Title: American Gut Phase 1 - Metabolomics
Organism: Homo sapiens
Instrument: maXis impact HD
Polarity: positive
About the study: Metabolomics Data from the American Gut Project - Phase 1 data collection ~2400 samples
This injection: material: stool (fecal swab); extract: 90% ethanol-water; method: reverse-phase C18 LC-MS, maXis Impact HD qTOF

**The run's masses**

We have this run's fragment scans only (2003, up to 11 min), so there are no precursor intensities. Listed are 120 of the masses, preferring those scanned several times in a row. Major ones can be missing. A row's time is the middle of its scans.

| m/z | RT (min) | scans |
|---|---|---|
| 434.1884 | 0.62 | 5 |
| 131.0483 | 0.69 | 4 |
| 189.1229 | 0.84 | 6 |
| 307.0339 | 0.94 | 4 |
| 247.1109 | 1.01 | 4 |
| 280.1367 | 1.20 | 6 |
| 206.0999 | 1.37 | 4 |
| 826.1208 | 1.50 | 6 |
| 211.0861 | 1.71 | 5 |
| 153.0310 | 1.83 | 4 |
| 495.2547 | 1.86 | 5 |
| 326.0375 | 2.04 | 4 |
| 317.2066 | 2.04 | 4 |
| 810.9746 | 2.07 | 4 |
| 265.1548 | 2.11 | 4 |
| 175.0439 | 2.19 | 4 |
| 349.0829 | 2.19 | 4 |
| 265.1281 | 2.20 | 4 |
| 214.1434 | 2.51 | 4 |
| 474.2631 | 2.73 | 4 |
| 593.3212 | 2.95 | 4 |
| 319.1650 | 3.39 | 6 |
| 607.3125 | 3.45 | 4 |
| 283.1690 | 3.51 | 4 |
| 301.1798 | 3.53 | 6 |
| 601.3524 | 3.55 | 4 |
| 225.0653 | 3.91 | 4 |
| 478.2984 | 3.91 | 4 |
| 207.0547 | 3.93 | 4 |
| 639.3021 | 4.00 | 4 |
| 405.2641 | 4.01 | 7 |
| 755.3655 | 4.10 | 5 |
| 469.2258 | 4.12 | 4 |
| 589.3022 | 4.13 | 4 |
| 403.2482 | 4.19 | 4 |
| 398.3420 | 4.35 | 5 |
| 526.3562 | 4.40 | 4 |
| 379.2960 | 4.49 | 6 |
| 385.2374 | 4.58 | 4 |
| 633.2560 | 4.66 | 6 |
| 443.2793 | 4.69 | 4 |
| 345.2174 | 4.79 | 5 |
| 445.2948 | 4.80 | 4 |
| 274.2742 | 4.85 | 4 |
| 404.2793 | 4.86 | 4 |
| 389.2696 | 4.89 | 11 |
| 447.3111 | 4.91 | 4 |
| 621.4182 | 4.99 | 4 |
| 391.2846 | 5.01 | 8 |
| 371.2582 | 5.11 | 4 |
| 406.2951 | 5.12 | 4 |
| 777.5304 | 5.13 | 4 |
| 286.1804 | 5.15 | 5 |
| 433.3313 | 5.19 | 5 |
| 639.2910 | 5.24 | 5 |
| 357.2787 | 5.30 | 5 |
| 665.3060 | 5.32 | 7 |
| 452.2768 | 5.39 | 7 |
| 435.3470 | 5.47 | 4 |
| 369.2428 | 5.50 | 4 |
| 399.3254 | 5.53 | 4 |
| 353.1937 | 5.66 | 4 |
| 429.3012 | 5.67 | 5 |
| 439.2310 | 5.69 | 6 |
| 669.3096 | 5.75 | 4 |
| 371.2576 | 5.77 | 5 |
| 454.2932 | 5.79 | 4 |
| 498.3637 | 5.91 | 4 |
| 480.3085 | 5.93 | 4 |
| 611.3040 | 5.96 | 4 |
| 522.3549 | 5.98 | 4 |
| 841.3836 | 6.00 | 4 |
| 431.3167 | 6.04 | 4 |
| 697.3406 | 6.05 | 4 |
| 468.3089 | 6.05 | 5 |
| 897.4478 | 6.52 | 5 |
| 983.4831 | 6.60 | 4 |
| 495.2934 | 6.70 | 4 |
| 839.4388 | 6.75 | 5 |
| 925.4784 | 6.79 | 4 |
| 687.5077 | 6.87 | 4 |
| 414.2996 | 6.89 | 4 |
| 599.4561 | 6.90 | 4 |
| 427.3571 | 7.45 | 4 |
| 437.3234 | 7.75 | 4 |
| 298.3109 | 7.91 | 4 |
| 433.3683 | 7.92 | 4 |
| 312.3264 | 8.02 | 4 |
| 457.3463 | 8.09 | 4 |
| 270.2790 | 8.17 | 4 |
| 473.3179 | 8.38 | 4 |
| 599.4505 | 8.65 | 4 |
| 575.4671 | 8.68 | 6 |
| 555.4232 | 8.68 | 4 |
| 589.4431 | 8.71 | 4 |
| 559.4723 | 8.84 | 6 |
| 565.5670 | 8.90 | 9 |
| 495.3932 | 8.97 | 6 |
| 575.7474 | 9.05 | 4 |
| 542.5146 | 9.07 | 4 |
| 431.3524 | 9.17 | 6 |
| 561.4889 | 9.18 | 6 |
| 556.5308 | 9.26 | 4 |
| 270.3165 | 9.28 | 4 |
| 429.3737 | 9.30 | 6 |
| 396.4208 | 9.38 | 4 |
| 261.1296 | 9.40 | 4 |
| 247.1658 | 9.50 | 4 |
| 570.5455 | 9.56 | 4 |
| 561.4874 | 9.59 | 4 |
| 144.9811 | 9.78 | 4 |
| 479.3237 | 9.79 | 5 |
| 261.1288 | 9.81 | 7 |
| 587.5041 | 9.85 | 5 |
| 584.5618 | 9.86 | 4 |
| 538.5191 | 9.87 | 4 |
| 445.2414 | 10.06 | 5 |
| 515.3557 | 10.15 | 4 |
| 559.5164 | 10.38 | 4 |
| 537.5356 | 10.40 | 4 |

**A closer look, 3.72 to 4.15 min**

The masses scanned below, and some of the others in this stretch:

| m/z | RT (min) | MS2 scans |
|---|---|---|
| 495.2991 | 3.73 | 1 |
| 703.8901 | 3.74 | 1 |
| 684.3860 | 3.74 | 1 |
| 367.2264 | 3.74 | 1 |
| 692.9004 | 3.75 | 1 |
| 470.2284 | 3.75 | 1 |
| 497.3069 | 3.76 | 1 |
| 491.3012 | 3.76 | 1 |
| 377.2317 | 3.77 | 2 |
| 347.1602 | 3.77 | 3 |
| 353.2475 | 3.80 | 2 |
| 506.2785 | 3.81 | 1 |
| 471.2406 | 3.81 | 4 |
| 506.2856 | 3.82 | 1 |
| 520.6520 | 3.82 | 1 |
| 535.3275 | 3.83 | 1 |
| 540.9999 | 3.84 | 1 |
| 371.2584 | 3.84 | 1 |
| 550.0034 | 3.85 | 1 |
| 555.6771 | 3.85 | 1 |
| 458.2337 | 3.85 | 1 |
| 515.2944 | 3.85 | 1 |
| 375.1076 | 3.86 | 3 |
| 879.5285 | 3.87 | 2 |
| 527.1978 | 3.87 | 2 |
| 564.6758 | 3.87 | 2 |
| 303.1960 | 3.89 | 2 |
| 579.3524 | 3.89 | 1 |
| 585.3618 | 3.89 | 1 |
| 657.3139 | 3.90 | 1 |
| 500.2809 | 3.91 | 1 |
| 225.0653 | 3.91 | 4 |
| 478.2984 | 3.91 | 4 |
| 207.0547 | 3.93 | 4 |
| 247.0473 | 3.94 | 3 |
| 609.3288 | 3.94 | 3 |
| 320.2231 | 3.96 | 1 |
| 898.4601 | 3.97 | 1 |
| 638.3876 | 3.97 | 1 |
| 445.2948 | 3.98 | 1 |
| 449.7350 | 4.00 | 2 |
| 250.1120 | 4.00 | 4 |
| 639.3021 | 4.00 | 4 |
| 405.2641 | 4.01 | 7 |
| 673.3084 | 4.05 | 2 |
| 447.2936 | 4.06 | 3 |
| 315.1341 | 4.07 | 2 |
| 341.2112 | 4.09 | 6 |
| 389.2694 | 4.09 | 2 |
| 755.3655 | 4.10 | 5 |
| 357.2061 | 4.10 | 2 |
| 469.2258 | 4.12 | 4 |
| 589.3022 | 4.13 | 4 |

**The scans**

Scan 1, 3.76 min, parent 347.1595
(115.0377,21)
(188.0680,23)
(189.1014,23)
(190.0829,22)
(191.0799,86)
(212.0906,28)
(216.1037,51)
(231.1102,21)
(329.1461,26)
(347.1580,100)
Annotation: Ion formula probably C18H23N2O5+.
Annotated peaks: 347.1580 precursor | 212.0906 C10H14NO4+ | 191.0799 C10H11N2O2+ | 189.1014 C11H13N2O+ | 115.0377 C5H7O3+

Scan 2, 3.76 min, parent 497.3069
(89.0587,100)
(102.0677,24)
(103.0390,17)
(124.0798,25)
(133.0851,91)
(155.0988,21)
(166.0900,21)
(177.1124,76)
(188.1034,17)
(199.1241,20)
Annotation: Low-mass fragments fit 103.0390 C4H7O3+, 89.0587 C4H9O2+. Commonly read as 89.0587 (polyethylene glycol unit), though other structures fit.

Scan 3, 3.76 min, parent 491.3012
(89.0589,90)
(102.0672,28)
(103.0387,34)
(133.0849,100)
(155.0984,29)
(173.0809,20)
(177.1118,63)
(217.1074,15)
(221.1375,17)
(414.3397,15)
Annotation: Ion formula probably C28H43O7+. This ion alone may not settle the call.
Annotated peaks: 217.1074 C10H17O5+ | 173.0809 C8H13O4+ | 103.0387 C4H7O3+

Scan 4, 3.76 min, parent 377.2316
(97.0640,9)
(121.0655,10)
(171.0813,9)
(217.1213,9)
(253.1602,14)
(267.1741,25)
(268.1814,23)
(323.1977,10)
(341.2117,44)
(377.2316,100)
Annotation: The ion is C22H33O5+.
Ranked candidates for C22H32O5 [M+H]+: COC1(C(=O)CO)CCC2C3CCC4=CC(=O)CCC4(C)C3C(O)CC21C: 0.11 | COC(=O)C1(OC)CCC2C3CCC4=CC(=O)CCC4(C)C3C(O)CC21C: 0.11 | COCC(=O)C1(O)CCC2C3CCC4=CC(=O)CCC4(C)C3C(O)CC21C: 0.06 | something else: 0.72
Annotated peaks: 377.2316 precursor | 341.2117 C22H29O3+ (2 H2O lost) | 323.1977 C22H27O2+ (3 H2O lost) | 268.1814 C19H24O+• | 267.1741 C19H23O+ | 217.1213 C14H17O2+ | 97.0640 C6H9O+

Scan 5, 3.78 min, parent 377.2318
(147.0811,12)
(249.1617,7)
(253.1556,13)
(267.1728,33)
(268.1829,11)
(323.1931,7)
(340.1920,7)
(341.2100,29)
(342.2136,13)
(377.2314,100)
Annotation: The ion is C22H33O5+.

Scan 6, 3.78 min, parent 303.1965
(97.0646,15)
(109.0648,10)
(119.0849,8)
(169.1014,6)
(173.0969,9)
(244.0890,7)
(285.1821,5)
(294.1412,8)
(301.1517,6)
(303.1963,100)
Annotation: Ion formula probably C19H27O3+. This scan alone may not settle the call.

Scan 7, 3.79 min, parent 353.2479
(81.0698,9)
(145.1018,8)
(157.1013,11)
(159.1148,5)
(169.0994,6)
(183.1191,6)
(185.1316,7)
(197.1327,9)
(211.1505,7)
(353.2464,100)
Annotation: Ion formula probably C24H33O2+.

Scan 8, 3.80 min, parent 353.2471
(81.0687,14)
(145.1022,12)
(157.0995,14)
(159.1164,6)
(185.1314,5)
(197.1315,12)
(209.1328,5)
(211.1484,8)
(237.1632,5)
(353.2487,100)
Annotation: Low-mass fragments fit 159.1164 C12H15+, 81.0687 C6H9+.

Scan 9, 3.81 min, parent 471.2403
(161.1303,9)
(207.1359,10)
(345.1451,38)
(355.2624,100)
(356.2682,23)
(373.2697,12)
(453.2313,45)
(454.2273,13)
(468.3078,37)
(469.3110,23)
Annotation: C24H39O7S+; most likely C24H38O7S as [M+H]+. No structure assigned. Some main peaks are unassigned, so the spectrum may be mixed.

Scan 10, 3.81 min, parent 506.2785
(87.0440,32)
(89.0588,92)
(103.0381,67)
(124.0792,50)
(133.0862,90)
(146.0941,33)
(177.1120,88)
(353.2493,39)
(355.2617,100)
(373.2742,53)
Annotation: Low-mass fragments fit 133.0862 C6H13O3+, 103.0381 C4H7O3+, 89.0588 C4H9O2+, 87.0440 C4H7O2+. Commonly read as 133.0862 (polyethylene glycol unit), 89.0588 (polyethylene glycol unit), though other structures fit.

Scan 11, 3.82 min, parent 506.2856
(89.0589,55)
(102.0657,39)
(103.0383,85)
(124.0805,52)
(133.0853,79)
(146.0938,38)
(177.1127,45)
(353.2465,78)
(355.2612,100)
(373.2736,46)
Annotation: Low-mass fragments fit 103.0383 C4H7O3+, 89.0589 C4H9O2+. Commonly read as 89.0589 (polyethylene glycol unit), though other structures fit.

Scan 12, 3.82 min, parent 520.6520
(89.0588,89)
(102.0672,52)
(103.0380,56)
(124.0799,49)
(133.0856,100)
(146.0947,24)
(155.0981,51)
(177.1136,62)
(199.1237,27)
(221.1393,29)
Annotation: Low-mass fragments fit 133.0856 C6H13O3+, 103.0380 C4H7O3+, 89.0588 C4H9O2+. Commonly read as 133.0856 (polyethylene glycol unit), 89.0588 (polyethylene glycol unit), though other structures fit.

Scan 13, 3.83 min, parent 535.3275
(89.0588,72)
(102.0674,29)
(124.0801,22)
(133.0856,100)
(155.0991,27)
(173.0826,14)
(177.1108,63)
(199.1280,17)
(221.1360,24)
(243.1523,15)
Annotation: Ion formula probably C30H47O8+. This scan alone may not settle the call.

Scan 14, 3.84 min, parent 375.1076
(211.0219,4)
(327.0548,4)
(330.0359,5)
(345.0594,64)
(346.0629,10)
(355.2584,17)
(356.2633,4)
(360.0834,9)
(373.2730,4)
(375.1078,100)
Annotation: C19H19O8+; most likely C19H18O8 as [M+H]+. No structure assigned.
Annotated peaks: 375.1078 precursor | 360.0834 C18H16O8+• | 345.0594 C17H13O8+ (C2H6 lost) | 211.0219 C9H7O6+

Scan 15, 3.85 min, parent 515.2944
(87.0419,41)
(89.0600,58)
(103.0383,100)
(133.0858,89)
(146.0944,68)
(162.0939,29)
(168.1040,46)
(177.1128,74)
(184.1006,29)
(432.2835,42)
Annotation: Low-mass fragments fit 133.0858 C6H13O3+, 103.0383 C4H7O3+, 89.0600 C4H9O2+. Commonly read as 133.0858 (polyethylene glycol unit), 89.0600 (polyethylene glycol unit), though other structures fit.

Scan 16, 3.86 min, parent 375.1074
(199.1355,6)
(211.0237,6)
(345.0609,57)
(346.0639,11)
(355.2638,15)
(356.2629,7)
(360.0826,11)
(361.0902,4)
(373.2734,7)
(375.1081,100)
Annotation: C19H19O8+; most likely C19H18O8 as [M+H]+. No structure assigned.
Annotated peaks: 375.1081 precursor | 361.0902 C18H17O8+ (CH2 lost) | 360.0826 C18H16O8+• | 345.0609 C17H13O8+ (C2H6 lost) | 211.0237 C9H7O6+

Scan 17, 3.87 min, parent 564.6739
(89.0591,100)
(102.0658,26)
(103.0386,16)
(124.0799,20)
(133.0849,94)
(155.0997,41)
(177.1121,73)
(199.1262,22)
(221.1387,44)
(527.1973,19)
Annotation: Low-mass fragments fit 103.0386 C4H7O3+, 89.0591 C4H9O2+. Commonly read as 89.0591 (polyethylene glycol unit), though other structures fit.

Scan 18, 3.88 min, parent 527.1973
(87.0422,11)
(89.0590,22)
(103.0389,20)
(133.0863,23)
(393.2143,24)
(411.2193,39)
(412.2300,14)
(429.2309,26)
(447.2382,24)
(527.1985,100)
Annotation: Mass differences fit SO3 to 447.2382. Low-mass fragments fit 133.0863 C6H13O3+, 103.0389 C4H7O3+, 89.0590 C4H9O2+. Commonly read as 133.0863 (polyethylene glycol unit), 89.0590 (polyethylene glycol unit), though other structures fit.

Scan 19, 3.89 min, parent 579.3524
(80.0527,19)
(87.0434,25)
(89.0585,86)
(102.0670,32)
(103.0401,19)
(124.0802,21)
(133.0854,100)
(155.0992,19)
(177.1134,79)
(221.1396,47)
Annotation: Ion formula probably C32H51O9+. This scan alone may not settle the call.
Annotated peaks: 87.0434 C4H7O2+

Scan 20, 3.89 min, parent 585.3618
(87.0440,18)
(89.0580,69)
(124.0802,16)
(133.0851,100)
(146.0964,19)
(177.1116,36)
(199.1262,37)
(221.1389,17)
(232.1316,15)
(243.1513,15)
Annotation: Low-mass fragments fit 146.0964 C10H12N+, 87.0440 C4H7O2+.

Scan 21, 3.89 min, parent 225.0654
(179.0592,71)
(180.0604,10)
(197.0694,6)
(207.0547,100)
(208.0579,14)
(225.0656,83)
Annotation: Putatively phenazine-1-carboxylic acid (C13H8N2O2, [M+H]+): O=C(O)c1cccc2nc3ccccc3nc12.
Annotated peaks: 225.0656 precursor | 207.0547 C13H7N2O+ (H2O lost) | 197.0694 C12H9N2O+ (CO lost) | 179.0592 C12H7N2+ (CH2O2 lost)

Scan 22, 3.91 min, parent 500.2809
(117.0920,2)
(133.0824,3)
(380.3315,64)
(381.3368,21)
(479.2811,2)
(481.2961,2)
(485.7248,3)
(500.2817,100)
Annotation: Ion formula probably C27H43NNaO4S+. This ion alone may not settle the call.

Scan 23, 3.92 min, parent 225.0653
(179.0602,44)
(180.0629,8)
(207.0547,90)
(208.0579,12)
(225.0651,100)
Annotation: [M+H]+ of C13H8N2O2: phenazine-1-carboxylic acid, O=C(O)c1cccc2nc3ccccc3nc12.
Ranked candidates for C13H8N2O2 [M+H]+: phenazine-1-carboxylic acid, O=C(O)c1cccc2nc3ccccc3nc12: 0.95 | something else: 0.05
Annotated peaks: 225.0651 precursor | 207.0547 C13H7N2O+ (H2O lost) | 179.0602 C12H7N2+ (CH2O2 lost)

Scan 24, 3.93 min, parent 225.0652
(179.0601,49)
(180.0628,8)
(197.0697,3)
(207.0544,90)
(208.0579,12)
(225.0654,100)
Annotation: [M+H]+ of C13H8N2O2: phenazine-1-carboxylic acid, O=C(O)c1cccc2nc3ccccc3nc12.
Ranked candidates for C13H8N2O2 [M+H]+: phenazine-1-carboxylic acid, O=C(O)c1cccc2nc3ccccc3nc12: 0.95 | something else: 0.05
Annotated peaks: 225.0654 precursor | 207.0544 C13H7N2O+ (H2O lost) | 179.0601 C12H7N2+ (CH2O2 lost)

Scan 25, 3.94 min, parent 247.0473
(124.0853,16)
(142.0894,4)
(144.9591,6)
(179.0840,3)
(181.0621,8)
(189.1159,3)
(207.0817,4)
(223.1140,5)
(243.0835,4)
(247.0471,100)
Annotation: Elutes with scan 21, and together they fit one molecule, C13H8N2O2, as [M+H]+ there and [M+Na]+ here. So this ion is probably C13H8N2NaO2+.

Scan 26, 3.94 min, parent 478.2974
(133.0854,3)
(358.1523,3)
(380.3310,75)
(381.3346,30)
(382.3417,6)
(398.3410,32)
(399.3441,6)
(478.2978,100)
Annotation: Ion formula probably C27H44NO4S+. Likely class: Steroids and steroid derivatives.
Annotated peaks: 478.2978 precursor | 398.3410 C27H44NO+ (SO3 lost) | 380.3310 C27H42N+ (H2O4S lost)

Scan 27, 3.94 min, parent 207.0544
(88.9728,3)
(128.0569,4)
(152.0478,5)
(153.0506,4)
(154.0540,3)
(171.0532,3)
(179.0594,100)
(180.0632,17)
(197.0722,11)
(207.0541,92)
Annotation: Elutes with scan 21, and the two masses fit one molecule, C13H8N2O2, as [M+H]+ there and [M+H-H2O]+ here. The ion is then C13H7N2O+.
Annotated peaks: 207.0541 precursor | 179.0594 C12H7N2+ (CO lost)

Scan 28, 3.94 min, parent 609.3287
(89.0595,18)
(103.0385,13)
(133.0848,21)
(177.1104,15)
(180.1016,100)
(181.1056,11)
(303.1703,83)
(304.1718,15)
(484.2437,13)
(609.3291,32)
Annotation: C33H45N4O7+; most likely C33H44N4O7 as [M+H]+. No structure assigned. Likely class: Tetrapyrroles and derivatives.
Annotated peaks: 609.3291 precursor | 303.1703 C17H23N2O3+ | 180.1016 C10H14NO2+ | 103.0385 C4H7O3+

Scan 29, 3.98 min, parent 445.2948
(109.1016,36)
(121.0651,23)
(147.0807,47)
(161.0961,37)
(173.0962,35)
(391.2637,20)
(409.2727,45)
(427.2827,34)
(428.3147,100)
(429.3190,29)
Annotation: The ion is C27H41O5+.
Annotated peaks: 427.2827 C27H39O4+ (H2O lost) | 409.2727 C27H37O3+ (2 H2O lost) | 391.2637 C27H35O2+ (3 H2O lost) | 173.0962 C12H13O+ | 161.0961 C11H13O+ | 147.0807 C10H11O+ | 121.0651 C8H9O+ | 109.1016 C8H13+

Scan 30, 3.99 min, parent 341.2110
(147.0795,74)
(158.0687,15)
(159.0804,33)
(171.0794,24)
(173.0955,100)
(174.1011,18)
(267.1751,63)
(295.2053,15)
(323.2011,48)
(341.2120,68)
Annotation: The ion is C22H29O3+.
Ranked candidates for C22H28O3 [M+H]+: COc1ccc2c(c1)CCC1C2CCC2(C)C1CCC21CCC(=O)O1: 0.05 | CC1CC2C3CCC4=CC(=O)C=CC4(C)C3=CCC2(C)C1C(=O)CO: 0.03 | CC(C(=O)O)C1CCC2C3CCC4=CC(=O)C=CC4(C)C3=CCC12C (in silico): 0.03 | something else: 0.89
Annotated peaks: 341.2120 precursor | 323.2011 C22H27O2+ (H2O lost) | 295.2053 C21H27O+ (CH2O2 lost) | 173.0955 C12H13O+ | 171.0794 C12H11O+ | 159.0804 C11H11O+ | 147.0795 C10H11O+

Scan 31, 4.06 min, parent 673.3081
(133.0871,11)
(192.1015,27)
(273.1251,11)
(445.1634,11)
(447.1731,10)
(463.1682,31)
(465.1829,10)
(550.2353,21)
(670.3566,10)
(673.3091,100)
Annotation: Formula C31H41FN8O8 ([M+H]+), rings plus double bonds: 15. No structure assigned.

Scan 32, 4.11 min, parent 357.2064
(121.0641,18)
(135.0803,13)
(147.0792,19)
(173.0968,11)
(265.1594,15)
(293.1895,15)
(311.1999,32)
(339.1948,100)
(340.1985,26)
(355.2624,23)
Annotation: C22H29O4+; most likely C22H28O4 as [M+H]+. No structure assigned.
Ranked candidates for C22H28O4 [M+H]+: CC(C(=O)O)C1CCC2C3CCC4=CC(=O)C=CC4(C)C3C(=O)CC12C: 0.08 | CC1CC2C3CCC4=CC(=O)C=CC4(C)C3CCC2(C)C1C(=O)C(=O)O: 0.05 | CC(C(=O)O)C1CCC2C3CCC4=CC(=O)C=CC4(C)C3CC(=O)C12C (in silico): 0.05 | CC1CC2C3CCC4=CC(=O)C=CC4(C)C34OC4CC2(C)C1C(=O)CO: 0.04 | something else: 0.78
Annotated peaks: 339.1948 C22H27O3+ (H2O lost) | 311.1999 C21H27O2+ (CH2O2 lost) | 293.1895 C21H25O+ (CH2O2 + H2O lost) | 147.0792 C10H11O+ | 135.0803 C9H11O+ | 121.0641 C8H9O+

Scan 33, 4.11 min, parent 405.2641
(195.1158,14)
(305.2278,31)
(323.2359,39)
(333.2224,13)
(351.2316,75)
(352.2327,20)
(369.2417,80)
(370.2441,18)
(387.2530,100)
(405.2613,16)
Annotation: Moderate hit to 3a-7,12-diketo-cholanic-acid, C(CC(C)C1CCC2C3C(=O)CC4CC(O)CCC4(C)C3CC(=O)C12C)C(=O)O; C24H36O5 as [M+H]+. The formula is firmer than the structure.
Annotated peaks: 405.2613 precursor | 387.2530 C24H35O4+ (H2O lost) | 369.2417 C24H33O3+ (2 H2O lost) | 351.2316 C24H31O2+ (3 H2O lost) | 323.2359 C23H31O+ | 195.1158 C15H15+

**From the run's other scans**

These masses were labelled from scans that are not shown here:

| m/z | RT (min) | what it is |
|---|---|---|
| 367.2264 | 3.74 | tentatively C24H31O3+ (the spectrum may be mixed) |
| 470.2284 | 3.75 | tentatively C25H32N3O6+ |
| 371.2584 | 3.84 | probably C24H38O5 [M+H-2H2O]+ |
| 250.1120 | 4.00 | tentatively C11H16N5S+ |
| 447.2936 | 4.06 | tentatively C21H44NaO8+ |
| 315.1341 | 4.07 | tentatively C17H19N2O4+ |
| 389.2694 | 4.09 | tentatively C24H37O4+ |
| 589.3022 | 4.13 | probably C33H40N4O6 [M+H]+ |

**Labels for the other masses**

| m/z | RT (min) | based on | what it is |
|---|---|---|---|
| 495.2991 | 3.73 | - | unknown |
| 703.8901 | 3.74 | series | probably an ethoxylated polymer, one of a series 44.026 Da apart in neutral mass |
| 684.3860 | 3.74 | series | probably an ethoxylated polymer, one of a series 44.026 Da apart in neutral mass |
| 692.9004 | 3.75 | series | probably an ethoxylated polymer, one of a series 44.026 Da apart in neutral mass |
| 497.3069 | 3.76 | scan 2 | unknown |
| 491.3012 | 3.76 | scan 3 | tentatively C28H43O7+ |
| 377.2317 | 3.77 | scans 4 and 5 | C22H33O5+ |
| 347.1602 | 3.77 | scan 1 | tentatively C18H23N2O5+ |
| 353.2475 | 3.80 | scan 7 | tentatively C24H33O2+ |
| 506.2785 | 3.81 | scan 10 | unknown |
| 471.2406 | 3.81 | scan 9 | probably C24H38O7S [M+H]+ (the spectrum may be mixed) |
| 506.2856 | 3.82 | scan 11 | unknown |
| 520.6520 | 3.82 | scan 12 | unknown |
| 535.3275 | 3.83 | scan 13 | tentatively C30H47O8+ |
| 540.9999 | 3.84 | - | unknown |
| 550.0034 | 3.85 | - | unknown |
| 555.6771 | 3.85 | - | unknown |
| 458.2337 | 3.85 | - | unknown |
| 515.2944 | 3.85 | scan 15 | unknown |
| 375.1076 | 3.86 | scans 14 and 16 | probably C19H18O8 [M+H]+ |
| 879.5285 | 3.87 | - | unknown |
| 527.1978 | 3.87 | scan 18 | unknown |
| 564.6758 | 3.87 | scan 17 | unknown |
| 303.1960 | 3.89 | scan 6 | tentatively C19H27O3+ |
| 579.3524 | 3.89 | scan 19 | tentatively C32H51O9+ |
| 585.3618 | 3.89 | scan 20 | unknown |
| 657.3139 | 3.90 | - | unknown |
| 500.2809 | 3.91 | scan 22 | tentatively C27H43NNaO4S+ |
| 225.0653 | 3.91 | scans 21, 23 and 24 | putatively phenazine-1-carboxylic acid, C13H8N2O2 [M+H]+ |
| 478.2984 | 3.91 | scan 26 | tentatively C27H44NO4S+ |
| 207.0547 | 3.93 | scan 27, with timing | probably [M+H-H2O]+ of the molecule that gives 225.0653 (putatively phenazine-1-carboxylic acid) |
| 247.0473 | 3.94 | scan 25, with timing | probably [M+Na]+ of the molecule that gives 225.0653 (putatively phenazine-1-carboxylic acid) |
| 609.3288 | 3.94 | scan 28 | probably C33H44N4O7 [M+H]+ |
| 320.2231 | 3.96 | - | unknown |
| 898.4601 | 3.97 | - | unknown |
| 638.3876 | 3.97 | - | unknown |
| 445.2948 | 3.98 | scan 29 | C27H41O5+ |
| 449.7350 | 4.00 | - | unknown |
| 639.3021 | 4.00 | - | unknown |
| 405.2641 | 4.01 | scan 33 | tentatively 3a-7,12-diketo-cholanic-acid or an isomer, C24H36O5 [M+H]+ |
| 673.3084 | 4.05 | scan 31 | probably C31H41FN8O8 [M+H]+ |
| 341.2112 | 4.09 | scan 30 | C22H29O3+ |
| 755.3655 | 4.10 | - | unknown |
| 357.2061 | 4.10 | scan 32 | probably C22H28O4 [M+H]+ |
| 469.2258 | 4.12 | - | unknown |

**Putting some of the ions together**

- At 3.91 min, 3 masses probably come from one molecule, putatively phenazine-1-carboxylic acid (C13H8N2O2): 225.0653 [M+H]+, 247.0473 [M+Na]+ and 207.0547 [M+H-H2O]+.